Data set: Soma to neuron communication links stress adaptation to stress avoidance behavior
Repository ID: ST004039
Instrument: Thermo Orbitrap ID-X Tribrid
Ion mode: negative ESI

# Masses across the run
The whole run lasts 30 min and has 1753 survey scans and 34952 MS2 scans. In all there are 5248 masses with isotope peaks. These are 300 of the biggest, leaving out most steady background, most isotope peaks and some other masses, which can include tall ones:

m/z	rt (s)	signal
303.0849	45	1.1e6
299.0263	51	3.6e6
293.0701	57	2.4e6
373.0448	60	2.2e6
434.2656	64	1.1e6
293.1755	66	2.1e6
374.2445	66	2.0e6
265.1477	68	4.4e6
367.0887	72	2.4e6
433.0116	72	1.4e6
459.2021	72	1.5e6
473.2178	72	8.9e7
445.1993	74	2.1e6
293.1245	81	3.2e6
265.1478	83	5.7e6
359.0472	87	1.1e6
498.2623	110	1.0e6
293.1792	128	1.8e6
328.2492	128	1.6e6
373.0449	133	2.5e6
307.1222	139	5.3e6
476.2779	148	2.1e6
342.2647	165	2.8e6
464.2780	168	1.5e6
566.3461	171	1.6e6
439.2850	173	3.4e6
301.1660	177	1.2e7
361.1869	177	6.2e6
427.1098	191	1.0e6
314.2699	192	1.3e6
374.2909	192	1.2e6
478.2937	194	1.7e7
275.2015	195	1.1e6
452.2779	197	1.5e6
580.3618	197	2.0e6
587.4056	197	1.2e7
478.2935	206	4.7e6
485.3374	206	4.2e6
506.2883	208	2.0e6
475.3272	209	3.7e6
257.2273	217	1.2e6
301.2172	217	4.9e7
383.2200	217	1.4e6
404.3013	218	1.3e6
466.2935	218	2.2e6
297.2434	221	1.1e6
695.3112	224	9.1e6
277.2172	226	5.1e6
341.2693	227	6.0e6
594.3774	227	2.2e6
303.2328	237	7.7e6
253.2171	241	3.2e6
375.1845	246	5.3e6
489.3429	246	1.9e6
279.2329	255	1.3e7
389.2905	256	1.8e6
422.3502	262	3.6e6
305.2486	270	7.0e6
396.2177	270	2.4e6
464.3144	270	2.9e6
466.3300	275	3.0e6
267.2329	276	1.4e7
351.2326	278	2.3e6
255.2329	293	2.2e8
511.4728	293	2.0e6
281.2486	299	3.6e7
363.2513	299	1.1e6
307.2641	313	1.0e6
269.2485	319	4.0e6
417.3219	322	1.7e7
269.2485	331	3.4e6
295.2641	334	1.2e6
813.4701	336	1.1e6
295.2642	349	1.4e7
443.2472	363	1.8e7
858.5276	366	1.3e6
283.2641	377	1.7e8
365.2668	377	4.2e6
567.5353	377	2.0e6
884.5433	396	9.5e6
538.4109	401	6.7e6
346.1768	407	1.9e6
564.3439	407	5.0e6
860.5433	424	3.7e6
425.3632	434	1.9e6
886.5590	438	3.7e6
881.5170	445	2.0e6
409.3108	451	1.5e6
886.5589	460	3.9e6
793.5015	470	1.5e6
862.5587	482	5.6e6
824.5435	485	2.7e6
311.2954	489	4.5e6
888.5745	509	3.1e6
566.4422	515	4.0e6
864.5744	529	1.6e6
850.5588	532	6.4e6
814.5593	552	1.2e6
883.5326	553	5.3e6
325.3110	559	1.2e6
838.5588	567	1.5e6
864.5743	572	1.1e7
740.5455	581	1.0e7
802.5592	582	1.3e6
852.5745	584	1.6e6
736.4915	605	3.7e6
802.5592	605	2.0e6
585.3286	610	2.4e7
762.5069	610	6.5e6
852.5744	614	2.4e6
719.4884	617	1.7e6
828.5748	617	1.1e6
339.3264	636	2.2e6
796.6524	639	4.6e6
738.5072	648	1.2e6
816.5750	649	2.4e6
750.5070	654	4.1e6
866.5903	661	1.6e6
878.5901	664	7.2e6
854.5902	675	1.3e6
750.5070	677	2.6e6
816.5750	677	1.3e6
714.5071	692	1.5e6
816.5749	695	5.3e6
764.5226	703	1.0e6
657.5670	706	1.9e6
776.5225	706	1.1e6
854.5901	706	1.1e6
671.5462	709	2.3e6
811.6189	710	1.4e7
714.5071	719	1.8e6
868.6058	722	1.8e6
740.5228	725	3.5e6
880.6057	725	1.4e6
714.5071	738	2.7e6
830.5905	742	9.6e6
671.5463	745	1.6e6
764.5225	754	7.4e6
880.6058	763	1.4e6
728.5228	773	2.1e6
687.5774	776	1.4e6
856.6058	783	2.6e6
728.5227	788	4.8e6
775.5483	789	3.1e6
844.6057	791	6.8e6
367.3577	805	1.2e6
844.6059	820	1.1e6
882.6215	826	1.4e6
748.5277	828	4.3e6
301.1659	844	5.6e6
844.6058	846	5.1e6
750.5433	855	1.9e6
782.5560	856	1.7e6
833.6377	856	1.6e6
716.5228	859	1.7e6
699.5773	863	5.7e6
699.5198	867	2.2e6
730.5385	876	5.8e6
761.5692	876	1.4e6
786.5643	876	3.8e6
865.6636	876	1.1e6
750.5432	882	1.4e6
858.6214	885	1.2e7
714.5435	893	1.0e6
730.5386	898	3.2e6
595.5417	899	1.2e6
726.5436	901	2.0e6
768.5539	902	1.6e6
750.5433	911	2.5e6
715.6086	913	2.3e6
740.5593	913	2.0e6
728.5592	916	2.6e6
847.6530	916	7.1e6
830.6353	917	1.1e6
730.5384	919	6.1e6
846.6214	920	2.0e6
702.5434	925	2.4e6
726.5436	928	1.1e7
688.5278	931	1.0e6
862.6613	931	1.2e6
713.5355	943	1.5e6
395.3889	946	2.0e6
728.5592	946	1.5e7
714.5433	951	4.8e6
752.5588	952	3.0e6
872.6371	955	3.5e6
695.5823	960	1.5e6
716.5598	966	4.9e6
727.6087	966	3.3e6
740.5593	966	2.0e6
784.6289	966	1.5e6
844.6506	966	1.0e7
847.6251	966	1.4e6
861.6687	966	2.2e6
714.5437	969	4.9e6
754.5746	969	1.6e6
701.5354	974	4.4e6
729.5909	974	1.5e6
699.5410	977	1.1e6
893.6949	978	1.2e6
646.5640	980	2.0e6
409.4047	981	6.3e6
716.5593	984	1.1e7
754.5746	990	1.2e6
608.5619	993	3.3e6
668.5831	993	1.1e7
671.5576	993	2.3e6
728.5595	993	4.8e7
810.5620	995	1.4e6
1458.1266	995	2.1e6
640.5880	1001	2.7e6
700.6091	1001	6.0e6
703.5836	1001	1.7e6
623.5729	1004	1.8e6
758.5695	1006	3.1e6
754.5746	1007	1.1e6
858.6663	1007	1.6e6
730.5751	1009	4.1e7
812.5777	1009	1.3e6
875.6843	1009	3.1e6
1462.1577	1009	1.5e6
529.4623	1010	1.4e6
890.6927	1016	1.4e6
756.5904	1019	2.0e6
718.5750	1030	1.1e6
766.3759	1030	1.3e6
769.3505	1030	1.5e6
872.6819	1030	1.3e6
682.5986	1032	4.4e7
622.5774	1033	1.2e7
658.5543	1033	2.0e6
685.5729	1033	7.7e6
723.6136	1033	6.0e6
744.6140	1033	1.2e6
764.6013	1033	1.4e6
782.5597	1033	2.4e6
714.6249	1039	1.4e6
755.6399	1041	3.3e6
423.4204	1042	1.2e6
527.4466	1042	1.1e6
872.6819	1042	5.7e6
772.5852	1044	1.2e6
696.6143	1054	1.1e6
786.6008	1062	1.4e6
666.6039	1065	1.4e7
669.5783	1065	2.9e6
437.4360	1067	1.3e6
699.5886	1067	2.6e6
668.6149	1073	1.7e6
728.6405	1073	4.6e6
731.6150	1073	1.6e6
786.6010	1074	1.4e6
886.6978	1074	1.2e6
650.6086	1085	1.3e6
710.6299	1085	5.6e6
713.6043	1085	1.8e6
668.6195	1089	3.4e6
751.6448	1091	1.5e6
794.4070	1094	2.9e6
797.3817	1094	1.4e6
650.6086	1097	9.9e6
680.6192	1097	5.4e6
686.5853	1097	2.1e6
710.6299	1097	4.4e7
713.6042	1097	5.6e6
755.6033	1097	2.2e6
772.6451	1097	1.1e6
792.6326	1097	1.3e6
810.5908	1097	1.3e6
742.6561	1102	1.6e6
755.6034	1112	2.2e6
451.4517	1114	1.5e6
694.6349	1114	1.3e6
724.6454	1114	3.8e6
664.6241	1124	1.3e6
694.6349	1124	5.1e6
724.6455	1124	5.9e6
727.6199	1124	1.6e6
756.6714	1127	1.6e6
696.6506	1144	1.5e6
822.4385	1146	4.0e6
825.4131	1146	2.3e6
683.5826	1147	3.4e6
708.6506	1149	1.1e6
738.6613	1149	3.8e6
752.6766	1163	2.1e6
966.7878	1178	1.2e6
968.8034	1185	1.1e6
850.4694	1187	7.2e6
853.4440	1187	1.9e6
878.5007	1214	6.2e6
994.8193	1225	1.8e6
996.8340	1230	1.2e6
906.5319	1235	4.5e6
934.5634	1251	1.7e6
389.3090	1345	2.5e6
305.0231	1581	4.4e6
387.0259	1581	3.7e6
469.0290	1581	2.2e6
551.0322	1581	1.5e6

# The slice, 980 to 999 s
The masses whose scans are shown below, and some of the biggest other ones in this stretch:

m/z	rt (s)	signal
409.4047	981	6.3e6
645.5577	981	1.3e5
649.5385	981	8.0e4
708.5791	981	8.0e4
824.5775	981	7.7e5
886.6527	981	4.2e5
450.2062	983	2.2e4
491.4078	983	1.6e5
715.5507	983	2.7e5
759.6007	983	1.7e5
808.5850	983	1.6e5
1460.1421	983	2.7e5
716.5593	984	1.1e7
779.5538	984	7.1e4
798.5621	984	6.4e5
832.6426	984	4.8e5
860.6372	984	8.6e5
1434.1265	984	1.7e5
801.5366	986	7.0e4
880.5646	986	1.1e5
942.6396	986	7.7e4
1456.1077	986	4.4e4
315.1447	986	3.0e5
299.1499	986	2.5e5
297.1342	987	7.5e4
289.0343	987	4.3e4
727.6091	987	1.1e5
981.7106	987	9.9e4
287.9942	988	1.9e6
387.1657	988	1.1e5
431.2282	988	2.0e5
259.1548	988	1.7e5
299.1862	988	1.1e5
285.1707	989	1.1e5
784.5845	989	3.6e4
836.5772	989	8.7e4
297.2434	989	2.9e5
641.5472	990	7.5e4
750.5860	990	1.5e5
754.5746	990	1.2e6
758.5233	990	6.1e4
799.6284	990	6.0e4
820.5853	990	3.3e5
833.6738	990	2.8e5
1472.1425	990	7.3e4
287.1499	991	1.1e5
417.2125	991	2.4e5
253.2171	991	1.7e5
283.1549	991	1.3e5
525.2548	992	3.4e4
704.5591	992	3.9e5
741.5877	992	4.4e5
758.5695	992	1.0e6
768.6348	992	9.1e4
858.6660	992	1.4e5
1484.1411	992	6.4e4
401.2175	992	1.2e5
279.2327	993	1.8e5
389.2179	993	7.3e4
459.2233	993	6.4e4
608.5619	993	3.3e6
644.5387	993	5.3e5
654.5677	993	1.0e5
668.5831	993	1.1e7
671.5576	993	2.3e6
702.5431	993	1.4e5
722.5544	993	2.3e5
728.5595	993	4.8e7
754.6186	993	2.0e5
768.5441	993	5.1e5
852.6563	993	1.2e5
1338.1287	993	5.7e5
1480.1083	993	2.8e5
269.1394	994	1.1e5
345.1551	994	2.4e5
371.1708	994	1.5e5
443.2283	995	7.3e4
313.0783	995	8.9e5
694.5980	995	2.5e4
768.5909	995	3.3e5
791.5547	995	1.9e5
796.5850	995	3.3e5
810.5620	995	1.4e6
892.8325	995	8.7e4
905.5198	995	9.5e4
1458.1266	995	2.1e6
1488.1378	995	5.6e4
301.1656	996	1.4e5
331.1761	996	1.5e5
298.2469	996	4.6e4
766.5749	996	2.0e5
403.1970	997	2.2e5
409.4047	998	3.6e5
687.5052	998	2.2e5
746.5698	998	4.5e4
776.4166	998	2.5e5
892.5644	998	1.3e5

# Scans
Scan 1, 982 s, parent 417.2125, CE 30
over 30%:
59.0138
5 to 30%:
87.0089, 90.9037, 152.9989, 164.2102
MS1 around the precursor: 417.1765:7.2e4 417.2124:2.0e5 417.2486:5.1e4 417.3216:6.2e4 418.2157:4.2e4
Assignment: Ion formula C20H33O9-; adduct and structure open. (p = 0.90).
Peak formulas, by exact mass: 59.0138 = C2H3O2-; 87.0089 = C3H3O3-

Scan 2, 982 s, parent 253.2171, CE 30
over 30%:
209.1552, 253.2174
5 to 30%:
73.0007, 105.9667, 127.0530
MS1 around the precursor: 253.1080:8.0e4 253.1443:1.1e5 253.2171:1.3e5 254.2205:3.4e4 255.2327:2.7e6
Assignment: Likely formula C16H30O2 ([M-H]-, ion C16H29O2-). (p = 0.75) The spectrum may be mixed.
Peak formulas, by exact mass: 209.1552 = C13H21O2- (loss of C3H8); 253.2174 = C16H29O2- precursor

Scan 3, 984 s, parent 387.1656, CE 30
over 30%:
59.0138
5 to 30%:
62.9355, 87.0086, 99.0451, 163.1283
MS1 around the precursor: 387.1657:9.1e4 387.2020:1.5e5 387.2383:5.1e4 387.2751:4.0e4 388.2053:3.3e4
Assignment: Ion formula C18H27O9-; adduct and structure open. (p = 0.94).
Peak formulas, by exact mass: 59.0138 = C2H3O2-; 87.0086 = C3H3O3-; 99.0451 = C5H7O2-

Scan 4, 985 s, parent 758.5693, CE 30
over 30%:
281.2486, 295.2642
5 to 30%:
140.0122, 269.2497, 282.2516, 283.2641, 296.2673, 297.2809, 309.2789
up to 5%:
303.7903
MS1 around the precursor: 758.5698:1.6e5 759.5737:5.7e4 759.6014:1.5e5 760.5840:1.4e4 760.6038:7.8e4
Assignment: Fragments are those of a phosphatidylethanolamine. Mass fits PE 37:1, C42H82NO8P, as [M-H]-.
Peak formulas, by exact mass: 140.0122 = C2H7NO4P-; 281.2486 = C18H33O2-; 283.2641 = C18H35O2-; 295.2642 = C19H35O2-; 309.2789 = C20H37O2-

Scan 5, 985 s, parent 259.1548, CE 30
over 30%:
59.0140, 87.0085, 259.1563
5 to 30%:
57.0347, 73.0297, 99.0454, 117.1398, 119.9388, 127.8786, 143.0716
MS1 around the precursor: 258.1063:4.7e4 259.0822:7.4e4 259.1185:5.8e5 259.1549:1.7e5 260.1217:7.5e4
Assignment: Ion formula C13H23O5-; adduct and structure open. (p = 1.00).
Peak formulas, by exact mass: 57.0347 = C3H5O-; 59.0140 = C2H3O2-; 73.0297 = C3H5O2- (loss of C10H18O3); 87.0085 = C3H3O3- (loss of C10H20O2); 99.0454 = C5H7O2- (loss of C8H16O3); 143.0716 = C7H11O3- (loss of C6H12O2); 259.1563 = C13H23O5- precursor

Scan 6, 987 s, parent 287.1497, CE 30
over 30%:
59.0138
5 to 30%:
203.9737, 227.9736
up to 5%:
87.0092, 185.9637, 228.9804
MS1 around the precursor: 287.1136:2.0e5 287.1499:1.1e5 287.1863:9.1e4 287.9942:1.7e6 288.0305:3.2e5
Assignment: Tentative composition C14H23O6-. (p = 0.57) The spectrum may be mixed.
Peak formulas, by exact mass: 59.0138 = C2H3O2-

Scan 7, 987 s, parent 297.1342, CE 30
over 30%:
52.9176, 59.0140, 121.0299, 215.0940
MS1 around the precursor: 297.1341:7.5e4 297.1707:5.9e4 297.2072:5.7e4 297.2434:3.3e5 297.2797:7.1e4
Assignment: Tentative composition C15H21O6-. This scan alone may not settle the call. (p = 0.84) The spectrum may be mixed.
Peak formulas, by exact mass: 59.0140 = C2H3O2-; 121.0299 = C7H5O2- (loss of C8H16O4)

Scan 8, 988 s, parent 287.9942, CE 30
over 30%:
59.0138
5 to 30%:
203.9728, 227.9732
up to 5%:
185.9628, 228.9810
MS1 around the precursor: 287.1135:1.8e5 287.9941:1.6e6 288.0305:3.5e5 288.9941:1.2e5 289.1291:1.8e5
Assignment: Formula candidates: C8H8N3O5P2-, score 0.63; C6H11NO8PS-, score 0.23. Top candidate: [M-H]- of C8H9N3O5P2. Under C8H8N3O5P2-: fragments: 227.9732 C6H4N3O3P2-, 203.9728 C4H4N3O3P2-, 59.0138 C2H3O2-. Losses from the precursor: C2H4O2 to 227.9732.

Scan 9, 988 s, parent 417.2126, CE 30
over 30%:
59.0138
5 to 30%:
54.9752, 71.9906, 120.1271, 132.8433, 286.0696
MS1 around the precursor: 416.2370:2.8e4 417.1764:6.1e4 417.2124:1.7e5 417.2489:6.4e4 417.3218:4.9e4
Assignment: Ion formula C20H33O9-; adduct and structure open. This scan alone may not settle the call. (p = 0.95) The spectrum may be mixed.
Peak formulas, by exact mass: 59.0138 = C2H3O2-

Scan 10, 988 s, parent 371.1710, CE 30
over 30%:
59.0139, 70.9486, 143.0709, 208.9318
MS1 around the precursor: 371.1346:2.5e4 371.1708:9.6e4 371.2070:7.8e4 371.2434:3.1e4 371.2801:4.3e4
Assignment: Tentative composition C18H27O8-. (p = 0.83) The spectrum may be mixed.
Peak formulas, by exact mass: 59.0139 = C2H3O2-; 143.0709 = C7H11O3-

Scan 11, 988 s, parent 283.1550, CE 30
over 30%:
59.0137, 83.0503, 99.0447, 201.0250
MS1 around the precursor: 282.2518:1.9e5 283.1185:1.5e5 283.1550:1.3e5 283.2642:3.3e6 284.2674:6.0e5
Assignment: Ion formula C15H23O5-; adduct and structure open. This scan alone may not settle the call. (p = 0.92) The spectrum may be mixed.
Peak formulas, by exact mass: 59.0137 = C2H3O2-; 83.0503 = C5H7O-; 99.0447 = C5H7O2- (loss of C10H16O3)

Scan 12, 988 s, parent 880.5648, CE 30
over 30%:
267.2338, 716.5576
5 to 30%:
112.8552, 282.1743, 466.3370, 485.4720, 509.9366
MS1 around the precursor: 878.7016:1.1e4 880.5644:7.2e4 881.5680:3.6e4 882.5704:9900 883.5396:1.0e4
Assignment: Tentatively the lipid PC O-36:4 (C44H82NO7P, [M+CF3COO]-). Another ion of the same compound would help confirm this. (p = 0.51).
Peak formulas, by exact mass: 267.2338 = C17H31O2-; 485.4720 = C34H61O-

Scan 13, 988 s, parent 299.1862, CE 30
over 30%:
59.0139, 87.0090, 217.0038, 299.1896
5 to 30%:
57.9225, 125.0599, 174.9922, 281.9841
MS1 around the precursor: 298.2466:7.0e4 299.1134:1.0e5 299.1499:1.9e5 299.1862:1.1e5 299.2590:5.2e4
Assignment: No annotation. The spectrum may be mixed.

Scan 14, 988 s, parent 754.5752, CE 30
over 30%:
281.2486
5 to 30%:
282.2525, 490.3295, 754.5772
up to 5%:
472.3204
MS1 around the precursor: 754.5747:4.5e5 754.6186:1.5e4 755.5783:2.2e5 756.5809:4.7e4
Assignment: Tentatively the lipid PE O-38:3 (C43H82NO7P, [M-H]-). (p = 0.54).
Peak formulas, by exact mass: 281.2486 = C18H33O2-; 472.3204 = C25H47NO5P-; 490.3295 = C25H49NO6P-; 754.5772 = C43H81NO7P- precursor

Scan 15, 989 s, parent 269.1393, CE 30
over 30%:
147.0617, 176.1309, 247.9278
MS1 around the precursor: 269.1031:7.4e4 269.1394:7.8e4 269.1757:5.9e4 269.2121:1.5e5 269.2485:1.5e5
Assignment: Tentative composition C14H21O5-. This scan alone may not settle the call. The spectrum may be mixed.

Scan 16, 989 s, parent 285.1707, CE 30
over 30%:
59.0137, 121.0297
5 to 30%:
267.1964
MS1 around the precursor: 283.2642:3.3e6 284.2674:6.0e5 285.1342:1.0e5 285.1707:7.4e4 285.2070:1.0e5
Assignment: Tentative composition C15H25O5-. (p = 0.59) The spectrum may be mixed.
Peak formulas, by exact mass: 59.0137 = C2H3O2-; 121.0297 = C7H5O2-

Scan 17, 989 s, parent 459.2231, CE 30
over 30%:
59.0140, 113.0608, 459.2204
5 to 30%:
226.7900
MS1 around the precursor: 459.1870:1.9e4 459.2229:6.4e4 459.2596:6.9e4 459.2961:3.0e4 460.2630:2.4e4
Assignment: Tentative composition C22H35O10-. This scan alone may not settle the call. (p = 0.75) The spectrum may be mixed.
Peak formulas, by exact mass: 59.0140 = C2H3O2-; 113.0608 = C6H9O2-; 459.2204 = C22H35O10- precursor

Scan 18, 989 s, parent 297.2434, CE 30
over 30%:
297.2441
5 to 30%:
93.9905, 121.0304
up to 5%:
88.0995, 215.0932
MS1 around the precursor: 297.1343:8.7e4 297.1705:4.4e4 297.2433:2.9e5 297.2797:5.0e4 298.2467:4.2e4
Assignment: Tentative composition C18H33O3-. This scan alone may not settle the call.

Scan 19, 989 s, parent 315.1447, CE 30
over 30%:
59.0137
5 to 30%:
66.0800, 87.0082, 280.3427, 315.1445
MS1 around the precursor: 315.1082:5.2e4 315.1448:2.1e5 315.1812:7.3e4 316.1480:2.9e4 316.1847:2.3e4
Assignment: Tentative composition C15H23O7-. (p = 0.64).
Peak formulas, by exact mass: 59.0137 = C2H3O2-; 87.0082 = C3H3O3-; 315.1445 = C15H23O7- precursor

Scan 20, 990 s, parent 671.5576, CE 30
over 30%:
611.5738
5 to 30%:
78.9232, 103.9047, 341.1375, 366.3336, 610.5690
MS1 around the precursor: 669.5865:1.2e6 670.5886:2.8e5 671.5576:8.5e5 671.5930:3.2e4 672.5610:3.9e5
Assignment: Likely inorganic or metal-containing ion. (p = 0.65)

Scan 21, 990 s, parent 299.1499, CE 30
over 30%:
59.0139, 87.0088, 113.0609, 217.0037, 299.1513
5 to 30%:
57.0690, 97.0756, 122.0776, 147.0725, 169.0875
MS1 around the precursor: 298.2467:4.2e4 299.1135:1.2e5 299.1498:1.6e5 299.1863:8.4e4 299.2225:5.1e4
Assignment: Tentative composition C15H23O6-. This scan alone may not settle the call. (p = 0.78) The spectrum may be mixed.
Peak formulas, by exact mass: 59.0139 = C2H3O2-; 87.0088 = C3H3O3-; 113.0609 = C6H9O2- (loss of C9H14O4); 169.0875 = C9H13O3- (loss of C6H10O3); 299.1513 = C15H23O6- precursor

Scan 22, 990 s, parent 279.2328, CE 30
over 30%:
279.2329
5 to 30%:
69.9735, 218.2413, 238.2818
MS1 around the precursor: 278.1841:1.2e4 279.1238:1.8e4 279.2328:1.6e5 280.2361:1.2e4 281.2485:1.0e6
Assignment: Ion formula C18H31O2-; adduct and structure open. May be an in-source fragment.

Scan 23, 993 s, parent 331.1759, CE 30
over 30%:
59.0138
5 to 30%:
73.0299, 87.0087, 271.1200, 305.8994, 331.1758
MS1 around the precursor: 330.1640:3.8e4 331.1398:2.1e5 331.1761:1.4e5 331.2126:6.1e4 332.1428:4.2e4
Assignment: Ion formula C16H27O7-; adduct and structure open. (p = 0.98).
Peak formulas, by exact mass: 59.0138 = C2H3O2-; 73.0299 = C3H5O2-; 87.0087 = C3H3O3-; 331.1758 = C16H27O7- precursor

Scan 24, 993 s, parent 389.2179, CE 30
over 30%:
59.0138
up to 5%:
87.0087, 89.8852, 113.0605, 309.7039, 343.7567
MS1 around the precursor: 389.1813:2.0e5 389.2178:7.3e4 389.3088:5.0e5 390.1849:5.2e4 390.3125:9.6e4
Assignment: Ion formula C19H33O8-; adduct and structure open. (p = 0.95).
Peak formulas, by exact mass: 59.0138 = C2H3O2-; 87.0087 = C3H3O3-

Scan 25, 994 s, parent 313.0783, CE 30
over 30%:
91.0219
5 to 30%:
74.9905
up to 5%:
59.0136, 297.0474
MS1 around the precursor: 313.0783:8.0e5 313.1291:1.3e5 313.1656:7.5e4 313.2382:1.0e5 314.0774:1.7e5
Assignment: Formula C11H22O6S2 ([M-H]-), rings plus double bonds: 1. No structure assigned.
Peak formulas, by exact mass: 59.0136 = C2H3O2-; 74.9905 = C2H3OS-; 91.0219 = C3H7OS-; 297.0474 = C10H17O6S2- (loss of CH4)

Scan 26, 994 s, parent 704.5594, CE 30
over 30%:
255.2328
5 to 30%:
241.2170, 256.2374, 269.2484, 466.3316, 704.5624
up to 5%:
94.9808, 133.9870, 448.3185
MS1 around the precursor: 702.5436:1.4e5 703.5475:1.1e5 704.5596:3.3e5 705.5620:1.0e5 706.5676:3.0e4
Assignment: Ion formula C39H79NO7P-; adduct and structure open. (p = 0.98). Likely class: Glycerophospholipids.
Peak formulas, by exact mass: 241.2170 = C15H29O2-; 255.2328 = C16H31O2-; 269.2484 = C17H33O2-; 466.3316 = C23H49NO6P-; 704.5624 = C39H79NO7P- precursor

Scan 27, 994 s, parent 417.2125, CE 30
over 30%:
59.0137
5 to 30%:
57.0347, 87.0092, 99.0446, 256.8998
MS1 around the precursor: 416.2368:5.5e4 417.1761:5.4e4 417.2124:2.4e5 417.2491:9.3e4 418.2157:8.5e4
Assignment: Ion formula C20H33O9-; adduct and structure open. (p = 0.92).
Peak formulas, by exact mass: 57.0347 = C3H5O-; 59.0137 = C2H3O2-; 87.0092 = C3H3O3-; 99.0446 = C5H7O2-

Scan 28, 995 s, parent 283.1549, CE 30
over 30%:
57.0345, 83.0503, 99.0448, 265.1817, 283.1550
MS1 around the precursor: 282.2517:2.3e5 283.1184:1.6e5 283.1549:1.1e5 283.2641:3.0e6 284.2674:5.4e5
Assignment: Ion formula C15H23O5-; adduct and structure open. (p = 0.96).
Peak formulas, by exact mass: 57.0345 = C3H5O-; 83.0503 = C5H7O-; 99.0448 = C5H7O2- (loss of C10H16O3); 283.1550 = C15H23O5- precursor

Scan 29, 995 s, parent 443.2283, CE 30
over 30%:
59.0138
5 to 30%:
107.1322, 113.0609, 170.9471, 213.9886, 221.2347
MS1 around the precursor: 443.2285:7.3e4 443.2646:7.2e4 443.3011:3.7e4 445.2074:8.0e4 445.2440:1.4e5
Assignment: Ion formula C22H35O9-; adduct and structure open. Another ion of the same compound would help confirm this. (p = 0.95).
Peak formulas, by exact mass: 59.0138 = C2H3O2-; 113.0609 = C6H9O2-

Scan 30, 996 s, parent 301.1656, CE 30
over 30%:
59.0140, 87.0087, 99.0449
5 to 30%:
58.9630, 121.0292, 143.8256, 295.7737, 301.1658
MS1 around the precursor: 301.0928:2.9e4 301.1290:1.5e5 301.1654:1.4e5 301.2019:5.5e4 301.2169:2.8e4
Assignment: Ion formula C15H25O6-; adduct and structure open. (p = 0.99).
Peak formulas, by exact mass: 59.0140 = C2H3O2-; 87.0087 = C3H3O3-; 99.0449 = C5H7O2-; 121.0292 = C7H5O2-; 301.1658 = C15H25O6- precursor

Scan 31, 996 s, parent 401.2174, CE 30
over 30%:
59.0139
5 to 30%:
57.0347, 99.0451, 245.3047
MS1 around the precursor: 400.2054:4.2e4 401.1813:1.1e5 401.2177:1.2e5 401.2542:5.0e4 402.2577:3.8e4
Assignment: Ion formula C20H33O8-; adduct and structure open. (p = 0.92).
Peak formulas, by exact mass: 57.0347 = C3H5O-; 59.0139 = C2H3O2-; 99.0451 = C5H7O2-

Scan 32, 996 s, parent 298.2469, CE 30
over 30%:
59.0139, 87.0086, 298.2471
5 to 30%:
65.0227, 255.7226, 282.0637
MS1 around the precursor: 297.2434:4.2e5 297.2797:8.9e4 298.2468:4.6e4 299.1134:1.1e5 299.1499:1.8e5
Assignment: Tentative composition C18H33O3-. The selected precursor is its M+1 isotope peak. (p = 0.65) The spectrum may be mixed.

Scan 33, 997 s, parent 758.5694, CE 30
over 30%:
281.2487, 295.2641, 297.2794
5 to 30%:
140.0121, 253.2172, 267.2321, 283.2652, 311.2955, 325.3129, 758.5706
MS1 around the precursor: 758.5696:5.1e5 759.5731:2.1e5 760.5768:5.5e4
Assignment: Level 3: PE 37:1 | C42H82NO8P | [M-H]-.
Peak formulas, by exact mass: 140.0121 = C2H7NO4P-; 253.2172 = C16H29O2-; 267.2321 = C17H31O2-; 281.2487 = C18H33O2-; 283.2652 = C18H35O2-; 295.2641 = C19H35O2-; 297.2794 = C19H37O2-; 311.2955 = C20H39O2-; 758.5706 = C42H81NO8P- precursor

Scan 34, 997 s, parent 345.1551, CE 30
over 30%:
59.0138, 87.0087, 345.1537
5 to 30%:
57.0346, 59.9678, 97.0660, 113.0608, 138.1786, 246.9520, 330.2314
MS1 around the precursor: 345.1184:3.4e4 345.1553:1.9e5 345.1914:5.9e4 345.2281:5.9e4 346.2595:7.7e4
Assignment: Ion formula C16H25O8-; adduct and structure open. (p = 0.97).
Peak formulas, by exact mass: 57.0346 = C3H5O-; 59.0138 = C2H3O2-; 87.0087 = C3H3O3-; 97.0660 = C6H9O-; 113.0608 = C6H9O2-; 345.1537 = C16H25O8- precursor

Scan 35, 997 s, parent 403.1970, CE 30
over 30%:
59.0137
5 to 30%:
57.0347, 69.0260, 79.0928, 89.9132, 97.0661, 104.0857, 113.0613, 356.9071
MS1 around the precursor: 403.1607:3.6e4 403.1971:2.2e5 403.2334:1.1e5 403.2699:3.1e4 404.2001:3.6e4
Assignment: Ion formula C19H31O9-; adduct and structure open. (p = 0.99).
Peak formulas, by exact mass: 57.0347 = C3H5O-; 59.0137 = C2H3O2-; 97.0661 = C6H9O-; 113.0613 = C6H9O2-

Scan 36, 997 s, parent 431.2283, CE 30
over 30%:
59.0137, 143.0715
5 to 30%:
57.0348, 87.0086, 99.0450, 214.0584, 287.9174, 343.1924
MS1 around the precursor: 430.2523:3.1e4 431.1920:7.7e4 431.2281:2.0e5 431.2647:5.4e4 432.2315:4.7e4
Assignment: Tentative composition C21H35O9-. (p = 0.57).
Peak formulas, by exact mass: 57.0348 = C3H5O-; 59.0137 = C2H3O2-; 87.0086 = C3H3O3-; 99.0450 = C5H7O2-; 143.0715 = C7H11O3-

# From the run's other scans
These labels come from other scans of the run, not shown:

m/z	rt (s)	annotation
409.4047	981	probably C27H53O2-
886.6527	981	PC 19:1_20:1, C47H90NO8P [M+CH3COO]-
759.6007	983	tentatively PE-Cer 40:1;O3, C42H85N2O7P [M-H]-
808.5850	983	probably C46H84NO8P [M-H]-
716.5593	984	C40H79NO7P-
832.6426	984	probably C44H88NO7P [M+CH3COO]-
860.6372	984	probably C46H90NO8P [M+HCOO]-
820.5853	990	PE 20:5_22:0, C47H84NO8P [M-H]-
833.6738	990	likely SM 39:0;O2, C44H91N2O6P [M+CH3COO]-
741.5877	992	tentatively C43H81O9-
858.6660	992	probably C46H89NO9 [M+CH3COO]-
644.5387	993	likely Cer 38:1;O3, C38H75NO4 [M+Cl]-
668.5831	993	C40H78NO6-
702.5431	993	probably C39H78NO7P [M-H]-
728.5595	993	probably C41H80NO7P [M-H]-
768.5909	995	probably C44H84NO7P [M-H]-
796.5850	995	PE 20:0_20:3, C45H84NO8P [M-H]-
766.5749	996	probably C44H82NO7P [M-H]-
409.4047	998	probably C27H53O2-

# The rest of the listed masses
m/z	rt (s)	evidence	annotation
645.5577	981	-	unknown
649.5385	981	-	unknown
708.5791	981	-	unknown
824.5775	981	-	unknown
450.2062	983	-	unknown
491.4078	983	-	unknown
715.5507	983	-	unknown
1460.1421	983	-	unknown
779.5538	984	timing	probably [M+NO3]- of the molecule that gives 716.5593 (C40H80NO7P)
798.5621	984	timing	probably [M-H+CH3COONa]- of the molecule that gives 716.5593 (C40H80NO7P)
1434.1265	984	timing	probably [2M-H]- of the molecule that gives 716.5593 (C40H80NO7P)
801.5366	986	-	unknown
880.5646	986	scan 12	tentatively PC O-36:4, C44H82NO7P [M+CF3COO]-
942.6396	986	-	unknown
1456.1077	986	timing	probably [2M+Na-2H]- of the molecule that gives 716.5593 (C40H80NO7P)
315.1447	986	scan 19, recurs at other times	tentatively C15H23O7- (perhaps background, or a peak's tail)
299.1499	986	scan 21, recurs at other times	tentatively C15H23O6- (the spectrum may be mixed) (perhaps background, or a peak's tail)
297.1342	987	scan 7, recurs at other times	tentatively C15H21O6- (the spectrum may be mixed) (perhaps background, or a peak's tail)
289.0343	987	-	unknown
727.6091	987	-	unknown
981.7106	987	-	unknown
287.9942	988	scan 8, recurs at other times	unknown (perhaps background, or a peak's tail)
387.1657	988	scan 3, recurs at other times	C18H27O9- (perhaps background, or a peak's tail)
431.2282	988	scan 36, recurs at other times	tentatively C21H35O9- (perhaps background, or a peak's tail)
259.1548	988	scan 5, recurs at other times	C13H23O5- (perhaps background, or a peak's tail)
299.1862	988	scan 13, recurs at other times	unknown (perhaps background, or a peak's tail)
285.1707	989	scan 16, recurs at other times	tentatively C15H25O5- (the spectrum may be mixed) (perhaps background, or a peak's tail)
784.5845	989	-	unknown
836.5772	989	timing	probably [M-H+CH3COONa]- of the molecule that gives 754.5746 (tentatively PE O-38:3)
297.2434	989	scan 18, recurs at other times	tentatively C18H33O3- (perhaps background, or a peak's tail)
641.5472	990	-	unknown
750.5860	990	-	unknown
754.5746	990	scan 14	tentatively PE O-38:3, C43H82NO7P [M-H]-
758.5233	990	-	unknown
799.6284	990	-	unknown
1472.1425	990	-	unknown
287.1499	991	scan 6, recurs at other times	tentatively C14H23O6- (the spectrum may be mixed) (perhaps background, or a peak's tail)
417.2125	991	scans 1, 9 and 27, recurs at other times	C20H33O9- (perhaps background, or a peak's tail)
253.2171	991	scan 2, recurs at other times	probably C16H30O2 [M-H]- (the spectrum may be mixed) (perhaps background, or a peak's tail)
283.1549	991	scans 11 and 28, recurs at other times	probably C15H23O5- (the spectrum may be mixed) (perhaps background, or a peak's tail)
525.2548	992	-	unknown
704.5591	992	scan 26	C39H79NO7P-
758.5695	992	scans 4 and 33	PE 37:1, C42H82NO8P [M-H]-
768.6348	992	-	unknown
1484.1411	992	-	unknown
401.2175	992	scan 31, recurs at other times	C20H33O8- (perhaps background, or a peak's tail)
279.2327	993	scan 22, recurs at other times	probably C18H31O2- (perhaps background, or a peak's tail)
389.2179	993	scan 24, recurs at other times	C19H33O8- (perhaps background, or a peak's tail)
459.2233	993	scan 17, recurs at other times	tentatively C22H35O10- (the spectrum may be mixed) (perhaps background, or a peak's tail)
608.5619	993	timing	probably [M-H]- of the molecule that gives 644.5387 (likely Cer 38:1;O3)
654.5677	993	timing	probably [M+HCOO]- of the molecule that gives 644.5387 (likely Cer 38:1;O3)
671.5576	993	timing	probably [M+NO3]- of the molecule that gives 644.5387 (likely Cer 38:1;O3)
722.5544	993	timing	probably [M+CF3COO]- of the molecule that gives 644.5387 (likely Cer 38:1;O3)
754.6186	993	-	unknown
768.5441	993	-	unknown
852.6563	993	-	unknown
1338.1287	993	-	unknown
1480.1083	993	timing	probably [2M+Na-2H]- of the molecule that gives 728.5595 (C41H80NO7P)
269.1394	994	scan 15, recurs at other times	tentatively C14H21O5- (the spectrum may be mixed) (perhaps background, or a peak's tail)
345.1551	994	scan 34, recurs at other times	C16H25O8- (perhaps background, or a peak's tail)
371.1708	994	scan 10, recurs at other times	tentatively C18H27O8- (the spectrum may be mixed) (perhaps background, or a peak's tail)
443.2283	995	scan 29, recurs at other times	probably C22H35O9- (perhaps background, or a peak's tail)
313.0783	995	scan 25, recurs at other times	probably C11H22O6S2 [M-H]- (perhaps background, or a peak's tail)
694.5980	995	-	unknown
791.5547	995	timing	probably [M+NO3]- of the molecule that gives 728.5595 (C41H80NO7P)
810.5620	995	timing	probably [M-H+CH3COONa]- of the molecule that gives 728.5595 (C41H80NO7P)
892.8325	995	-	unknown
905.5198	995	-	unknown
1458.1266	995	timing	probably [2M-H]- of the molecule that gives 728.5595 (C41H80NO7P)
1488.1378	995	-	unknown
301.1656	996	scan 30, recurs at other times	C15H25O6- (perhaps background, or a peak's tail)
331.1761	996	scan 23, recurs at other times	C16H27O7- (perhaps background, or a peak's tail)
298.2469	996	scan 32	perhaps an isotope peak of C18H33O3-
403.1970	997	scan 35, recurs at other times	C19H31O9- (perhaps background, or a peak's tail)
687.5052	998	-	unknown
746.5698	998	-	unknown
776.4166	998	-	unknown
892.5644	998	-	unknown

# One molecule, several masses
- At 984 s, 5 masses probably come from one molecule, C40H80NO7P: 716.5593 [M-H]-, 779.5538 [M+NO3]-, 798.5621 [M-H+CH3COONa]-, 1434.1265 [2M-H]- and 1456.1077 [2M+Na-2H]-.
- At 990 s, 2 masses probably come from one molecule, tentatively PE O-38:3 (C43H82NO7P): 754.5746 [M-H]- and 836.5772 [M-H+CH3COONa]-.
- At 993 s, 5 masses probably come from one molecule, likely Cer 38:1;O3 (C38H75NO4): 644.5387 [M+Cl]-, 608.5619 [M-H]-, 654.5677 [M+HCOO]-, 671.5576 [M+NO3]- and 722.5544 [M+CF3COO]-.
- At 993 s, 5 masses probably come from one molecule, C41H80NO7P: 728.5595 [M-H]-, 791.5547 [M+NO3]-, 810.5620 [M-H+CH3COONa]-, 1458.1266 [2M-H]- and 1480.1083 [2M+Na-2H]-.